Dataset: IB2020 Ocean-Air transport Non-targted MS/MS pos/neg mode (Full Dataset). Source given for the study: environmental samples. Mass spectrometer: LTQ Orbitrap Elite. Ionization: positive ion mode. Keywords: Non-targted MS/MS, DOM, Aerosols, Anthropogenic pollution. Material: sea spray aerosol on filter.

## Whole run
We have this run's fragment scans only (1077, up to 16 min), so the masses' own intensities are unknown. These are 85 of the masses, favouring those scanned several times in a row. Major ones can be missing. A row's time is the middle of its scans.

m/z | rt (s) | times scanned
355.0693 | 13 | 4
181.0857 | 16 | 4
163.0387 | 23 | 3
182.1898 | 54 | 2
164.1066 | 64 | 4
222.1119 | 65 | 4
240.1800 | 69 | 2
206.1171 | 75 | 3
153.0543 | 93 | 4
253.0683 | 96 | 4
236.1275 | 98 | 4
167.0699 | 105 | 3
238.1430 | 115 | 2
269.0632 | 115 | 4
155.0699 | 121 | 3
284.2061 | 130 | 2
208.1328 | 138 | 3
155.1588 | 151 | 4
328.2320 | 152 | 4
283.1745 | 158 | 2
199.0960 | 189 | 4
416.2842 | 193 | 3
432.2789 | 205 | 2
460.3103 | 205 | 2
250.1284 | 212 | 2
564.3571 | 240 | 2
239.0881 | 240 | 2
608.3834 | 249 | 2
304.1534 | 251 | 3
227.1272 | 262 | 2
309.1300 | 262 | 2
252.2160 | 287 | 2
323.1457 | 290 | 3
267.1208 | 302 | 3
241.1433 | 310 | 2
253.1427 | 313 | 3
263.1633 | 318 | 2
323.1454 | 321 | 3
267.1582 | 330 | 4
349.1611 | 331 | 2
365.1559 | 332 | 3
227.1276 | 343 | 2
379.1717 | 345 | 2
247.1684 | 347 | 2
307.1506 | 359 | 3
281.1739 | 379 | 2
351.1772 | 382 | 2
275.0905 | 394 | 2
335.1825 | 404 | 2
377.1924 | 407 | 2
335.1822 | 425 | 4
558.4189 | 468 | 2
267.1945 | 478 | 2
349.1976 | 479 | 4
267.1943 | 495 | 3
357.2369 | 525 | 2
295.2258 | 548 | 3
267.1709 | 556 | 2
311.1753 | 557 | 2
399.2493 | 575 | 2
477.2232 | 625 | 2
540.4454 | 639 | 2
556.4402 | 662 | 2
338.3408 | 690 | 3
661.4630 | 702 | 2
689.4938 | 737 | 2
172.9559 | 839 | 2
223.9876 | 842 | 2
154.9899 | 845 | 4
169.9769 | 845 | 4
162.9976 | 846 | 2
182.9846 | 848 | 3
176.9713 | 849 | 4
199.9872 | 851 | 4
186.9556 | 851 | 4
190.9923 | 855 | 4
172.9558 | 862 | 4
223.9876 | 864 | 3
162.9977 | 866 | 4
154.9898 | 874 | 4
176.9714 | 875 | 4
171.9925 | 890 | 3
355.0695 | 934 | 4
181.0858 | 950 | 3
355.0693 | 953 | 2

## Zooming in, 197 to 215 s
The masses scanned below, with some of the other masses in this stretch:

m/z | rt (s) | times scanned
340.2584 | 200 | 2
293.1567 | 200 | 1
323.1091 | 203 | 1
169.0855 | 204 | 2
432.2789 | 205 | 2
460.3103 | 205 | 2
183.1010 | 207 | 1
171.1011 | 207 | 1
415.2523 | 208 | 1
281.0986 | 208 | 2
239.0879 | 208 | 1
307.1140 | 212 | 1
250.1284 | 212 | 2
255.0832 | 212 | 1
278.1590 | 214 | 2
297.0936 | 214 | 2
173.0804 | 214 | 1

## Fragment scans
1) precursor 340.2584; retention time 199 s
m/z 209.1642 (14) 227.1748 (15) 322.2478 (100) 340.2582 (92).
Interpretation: Losses from the precursor: H2O to 322.2478. Peaks explained: 322.2478 C18H32N3O2+, 227.1748 C12H23N2O2+. Likely O=C1CCCCCNC(=O)CCCCCNC(=O)CCCCCN1 (C18H33N3O3, [M+H]+). Likely class: Lactams.
Chance of each structure for C18H33N3O3 [M+H]+: O=C1CCCCCNC(=O)CCCCCNC(=O)CCCCCN1 75% | other 25%

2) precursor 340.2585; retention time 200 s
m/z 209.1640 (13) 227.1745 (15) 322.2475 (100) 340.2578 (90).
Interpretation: Losses from the precursor: H2O to 322.2475. Fragments: 322.2475 C18H32N3O2+, 227.1745 C12H23N2O2+, 209.1640 C12H21N2O+. Likely O=C1CCCCCNC(=O)CCCCCNC(=O)CCCCCN1 (C18H33N3O3, [M+H]+). Likely class: Lactams.
Chance of each structure for C18H33N3O3 [M+H]+: O=C1CCCCCNC(=O)CCCCCNC(=O)CCCCCN1 75% | other 25%

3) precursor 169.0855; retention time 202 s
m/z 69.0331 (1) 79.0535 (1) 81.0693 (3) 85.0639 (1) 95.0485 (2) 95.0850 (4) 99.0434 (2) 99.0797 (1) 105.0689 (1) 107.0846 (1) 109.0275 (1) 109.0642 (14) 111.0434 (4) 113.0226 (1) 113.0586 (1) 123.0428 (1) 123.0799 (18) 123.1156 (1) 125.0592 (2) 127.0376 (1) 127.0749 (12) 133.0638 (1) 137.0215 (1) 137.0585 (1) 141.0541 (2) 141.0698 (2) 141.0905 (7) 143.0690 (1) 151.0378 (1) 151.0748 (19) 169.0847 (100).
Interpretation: Peaks explained: 151.0748 C9H11O2+, 123.0799 C8H11O+. The ion is C9H13O3+.
Chance of each structure for C9H12O3 [M+H]+: 3-methyl-2-(3-oxobutyl)-2H-furan-5-one, CC(=O)CCC1OC(=O)C=C1C 12% | Epoxyoxophorone, CC1(C)CC(=O)C2OC2(C)C1=O 4% | 2-(3-oxobutyl)cyclopentane-1,3-dione, CC(=O)CCC1C(=O)CCC1=O 3% | CC(=O)CCC1=C(C)COC1=O (in silico) 3% | other 78%

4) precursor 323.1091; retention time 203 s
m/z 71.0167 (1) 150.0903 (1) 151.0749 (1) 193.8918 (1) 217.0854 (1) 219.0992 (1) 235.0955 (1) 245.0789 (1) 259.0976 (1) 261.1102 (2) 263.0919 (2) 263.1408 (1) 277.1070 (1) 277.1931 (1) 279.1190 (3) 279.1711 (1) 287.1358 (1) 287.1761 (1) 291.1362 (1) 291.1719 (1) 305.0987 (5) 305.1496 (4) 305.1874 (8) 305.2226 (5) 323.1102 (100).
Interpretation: Losses from the precursor: H2O to 305.0987, CO2 to 279.1190. The ion is C14H20NaO7+. A better scan would help confirm this.

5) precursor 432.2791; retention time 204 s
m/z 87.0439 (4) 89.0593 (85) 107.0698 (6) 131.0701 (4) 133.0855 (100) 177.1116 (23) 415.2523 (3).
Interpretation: Peaks explained: 133.0855 C6H13O3+, 89.0593 C4H9O2+. Likely Nonaethylene glycol, OCCOCCOCCOCCOCCOCCOCCOCCOCCO (C18H38O10, [M+NH4]+). Likely class: Organooxygen compounds.
Chance of each structure for C18H38O10 [M+NH4]+: Nonaethylene glycol, OCCOCCOCCOCCOCCOCCOCCOCCOCCO 88% | other 12%

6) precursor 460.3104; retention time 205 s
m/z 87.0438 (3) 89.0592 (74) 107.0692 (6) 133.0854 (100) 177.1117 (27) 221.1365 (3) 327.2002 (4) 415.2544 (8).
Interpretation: Assigned ions: 177.1117 C8H17O4+, 133.0854 C6H13O3+, 89.0592 C4H9O2+. Tentatively PEG-10EO, CCOCCOCCOCCOCCOCCOCCOCCOCCOCCO (C20H42O10, [M+NH4]+). Likely class: Organooxygen compounds.
Chance of each structure for C20H42O10 [M+NH4]+: PEG-10EO, CCOCCOCCOCCOCCOCCOCCOCCOCCOCCO 54% | other 46%

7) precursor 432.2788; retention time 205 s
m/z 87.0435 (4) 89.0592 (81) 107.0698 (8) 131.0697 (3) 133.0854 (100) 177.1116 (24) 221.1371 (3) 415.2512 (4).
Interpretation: Peaks explained: 415.2512 C18H39O10+, 177.1116 C8H17O4+, 133.0854 C6H13O3+, 107.0698 C4H11O3+, 89.0592 C4H9O2+, 87.0435 C4H7O2+. Likely Nonaethylene glycol, OCCOCCOCCOCCOCCOCCOCCOCCOCCO (C18H38O10, [M+NH4]+). Likely class: Organooxygen compounds.
Chance of each structure for C18H38O10 [M+NH4]+: Nonaethylene glycol, OCCOCCOCCOCCOCCOCCOCCOCCOCCO 88% | other 12%

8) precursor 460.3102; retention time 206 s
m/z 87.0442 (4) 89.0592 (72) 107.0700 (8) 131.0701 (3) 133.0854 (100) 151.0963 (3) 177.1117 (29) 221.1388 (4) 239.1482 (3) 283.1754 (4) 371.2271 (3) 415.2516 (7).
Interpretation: Assigned ions: 177.1117 C8H17O4+, 133.0854 C6H13O3+, 107.0700 C4H11O3+, 89.0592 C4H9O2+. Tentatively PEG-10EO, CCOCCOCCOCCOCCOCCOCCOCCOCCOCCO (C20H42O10, [M+NH4]+). Likely class: Organooxygen compounds.
Chance of each structure for C20H42O10 [M+NH4]+: PEG-10EO, CCOCCOCCOCCOCCOCCOCCOCCOCCOCCO 54% | other 46%

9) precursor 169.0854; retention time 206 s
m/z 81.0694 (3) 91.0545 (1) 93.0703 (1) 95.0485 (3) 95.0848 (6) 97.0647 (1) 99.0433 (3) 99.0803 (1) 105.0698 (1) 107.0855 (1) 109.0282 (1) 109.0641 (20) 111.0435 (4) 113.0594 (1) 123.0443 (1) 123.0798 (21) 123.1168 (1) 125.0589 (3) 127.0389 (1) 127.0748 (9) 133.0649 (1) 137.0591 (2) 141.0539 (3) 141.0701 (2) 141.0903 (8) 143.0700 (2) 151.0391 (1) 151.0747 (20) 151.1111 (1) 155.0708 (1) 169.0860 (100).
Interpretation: Assigned ions: 151.0747 C9H11O2+, 123.0798 C8H11O+. Level 3: related to the [M+H-H2O]+ ion of 3,4-dihydroxyphenylglycol, OCC(O)c1ccc(O)c(O)c1, with +CH4 (+16.0313 Da). Ion formula C9H13O3+. The link is tentative.

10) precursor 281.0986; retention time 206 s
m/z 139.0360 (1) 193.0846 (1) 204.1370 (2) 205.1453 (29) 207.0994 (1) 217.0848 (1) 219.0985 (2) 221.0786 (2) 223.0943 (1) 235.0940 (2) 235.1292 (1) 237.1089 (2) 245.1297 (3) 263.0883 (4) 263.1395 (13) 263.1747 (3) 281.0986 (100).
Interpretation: Losses from the precursor: H2O to 263.0883. The ion is C12H18NaO6+. This ion alone may not settle the call.

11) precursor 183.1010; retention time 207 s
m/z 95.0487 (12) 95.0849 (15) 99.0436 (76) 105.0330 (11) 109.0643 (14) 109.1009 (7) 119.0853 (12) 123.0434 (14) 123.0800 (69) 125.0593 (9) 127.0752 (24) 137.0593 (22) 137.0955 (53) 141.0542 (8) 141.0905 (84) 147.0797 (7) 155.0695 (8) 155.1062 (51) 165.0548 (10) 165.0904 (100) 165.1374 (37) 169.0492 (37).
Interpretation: Peaks explained: 165.0904 C10H13O2+, 141.0905 C8H13O2+. The ion is C10H15O3+.

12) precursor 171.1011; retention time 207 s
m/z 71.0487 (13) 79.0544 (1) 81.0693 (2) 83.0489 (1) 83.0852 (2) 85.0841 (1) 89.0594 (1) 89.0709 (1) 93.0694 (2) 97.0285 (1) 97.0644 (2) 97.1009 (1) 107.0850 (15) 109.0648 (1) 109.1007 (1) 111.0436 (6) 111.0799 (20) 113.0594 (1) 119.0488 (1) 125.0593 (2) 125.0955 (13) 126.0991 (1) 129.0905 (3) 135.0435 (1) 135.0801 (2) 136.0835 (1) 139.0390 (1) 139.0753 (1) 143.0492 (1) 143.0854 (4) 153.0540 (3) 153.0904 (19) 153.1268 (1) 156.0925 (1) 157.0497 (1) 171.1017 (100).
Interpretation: Peaks explained: 153.0904 C9H13O2+, 111.0799 C7H11O+, 107.0850 C8H11+. Ion C9H15O3+, likely [M+H]+ of C9H14O3; structure open.

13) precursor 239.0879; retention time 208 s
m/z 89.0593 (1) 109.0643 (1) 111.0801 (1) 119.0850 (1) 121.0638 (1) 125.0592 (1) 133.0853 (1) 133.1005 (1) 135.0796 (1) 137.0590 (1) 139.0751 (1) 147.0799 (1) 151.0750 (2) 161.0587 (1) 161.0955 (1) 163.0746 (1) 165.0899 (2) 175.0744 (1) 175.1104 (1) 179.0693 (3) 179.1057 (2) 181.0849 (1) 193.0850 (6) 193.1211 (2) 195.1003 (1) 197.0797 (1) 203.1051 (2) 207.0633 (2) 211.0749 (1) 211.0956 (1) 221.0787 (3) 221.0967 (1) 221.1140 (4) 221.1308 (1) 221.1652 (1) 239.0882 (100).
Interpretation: The ion is C10H16NaO5+. This ion alone may not settle the call.

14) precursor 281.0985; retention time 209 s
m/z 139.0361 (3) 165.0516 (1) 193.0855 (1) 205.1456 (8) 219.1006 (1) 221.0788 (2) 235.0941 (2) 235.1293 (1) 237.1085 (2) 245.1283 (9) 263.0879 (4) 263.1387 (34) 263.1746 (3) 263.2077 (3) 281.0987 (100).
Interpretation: Losses from the precursor: H2O to 263.0879. Tentative composition C12H18NaO6+. This ion alone may not settle the call.

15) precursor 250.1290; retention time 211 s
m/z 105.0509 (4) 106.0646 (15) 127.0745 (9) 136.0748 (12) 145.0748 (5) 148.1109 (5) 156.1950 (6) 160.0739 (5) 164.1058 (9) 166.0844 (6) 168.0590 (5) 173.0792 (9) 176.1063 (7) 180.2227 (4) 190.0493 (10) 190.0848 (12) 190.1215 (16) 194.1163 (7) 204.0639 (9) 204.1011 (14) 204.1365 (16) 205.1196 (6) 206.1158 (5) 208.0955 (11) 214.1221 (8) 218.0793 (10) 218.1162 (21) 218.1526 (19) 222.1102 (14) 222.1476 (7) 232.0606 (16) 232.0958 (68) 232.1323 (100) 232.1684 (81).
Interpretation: Low-mass fragments fit 127.0745 C7H11O2+, 106.0646 C7H8N+.

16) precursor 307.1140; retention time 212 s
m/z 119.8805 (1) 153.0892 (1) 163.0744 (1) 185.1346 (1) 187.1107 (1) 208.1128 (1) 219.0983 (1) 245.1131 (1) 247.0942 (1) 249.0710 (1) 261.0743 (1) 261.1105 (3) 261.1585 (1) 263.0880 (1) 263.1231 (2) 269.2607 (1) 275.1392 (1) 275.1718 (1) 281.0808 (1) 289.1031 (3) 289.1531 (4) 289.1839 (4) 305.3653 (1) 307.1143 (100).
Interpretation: Losses from the precursor: H2O to 289.1031, CO2 to 263.1231. Assigned product ions: 289.1031 C14H18NaO5+, 263.0880 C12H16NaO5+, 245.1131 C13H18NaO3+. Tentative composition C14H20NaO6+.

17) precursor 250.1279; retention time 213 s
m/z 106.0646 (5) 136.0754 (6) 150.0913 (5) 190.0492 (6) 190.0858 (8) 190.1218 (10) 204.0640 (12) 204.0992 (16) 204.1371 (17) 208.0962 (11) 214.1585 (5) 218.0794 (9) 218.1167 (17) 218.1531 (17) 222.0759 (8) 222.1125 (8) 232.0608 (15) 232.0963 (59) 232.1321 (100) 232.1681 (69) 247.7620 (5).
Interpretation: The ion is C10H20NO6+. A better scan would help confirm this.

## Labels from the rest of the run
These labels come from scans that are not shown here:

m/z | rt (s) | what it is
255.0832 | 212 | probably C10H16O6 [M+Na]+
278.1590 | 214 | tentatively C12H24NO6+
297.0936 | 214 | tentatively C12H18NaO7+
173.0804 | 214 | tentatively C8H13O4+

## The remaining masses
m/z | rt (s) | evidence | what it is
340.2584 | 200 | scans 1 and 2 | likely O=C1CCCCCNC(=O)CCCCCNC(=O)CCCCCN1, C18H33N3O3 [M+H]+, usually a lab contaminant
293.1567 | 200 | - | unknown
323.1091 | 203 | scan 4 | probably C14H20NaO7+
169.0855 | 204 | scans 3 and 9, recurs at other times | C9H13O3+ (perhaps background, or a peak's tail)
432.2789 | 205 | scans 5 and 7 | likely Nonaethylene glycol, C18H38O10 [M+NH4]+, usually a lab contaminant
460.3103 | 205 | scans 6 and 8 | tentatively PEG-10EO, C20H42O10 [M+NH4]+, usually a lab contaminant
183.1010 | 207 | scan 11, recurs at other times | C10H15O3+ (perhaps background, or a peak's tail)
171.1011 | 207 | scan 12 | probably C9H14O3 [M+H]+
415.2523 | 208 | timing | probably [M+H]+ of the molecule that gives 432.2789 (likely Nonaethylene glycol), usually a lab contaminant
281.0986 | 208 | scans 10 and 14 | probably C12H18NaO6+
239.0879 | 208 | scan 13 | probably C10H16NaO5+
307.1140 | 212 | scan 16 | tentatively C14H20NaO6+
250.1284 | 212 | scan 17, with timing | probably [M+NH4]+ of the molecule that gives 255.0832 (C10H16O6)

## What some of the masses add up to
- At 205 s, 2 masses probably come from one molecule, likely Nonaethylene glycol (C18H38O10), usually a lab contaminant: 432.2789 [M+NH4]+ and 415.2523 [M+H]+.
- At 212 s, 2 masses probably come from one molecule, C10H16O6: 255.0832 [M+Na]+ and 250.1284 [M+NH4]+.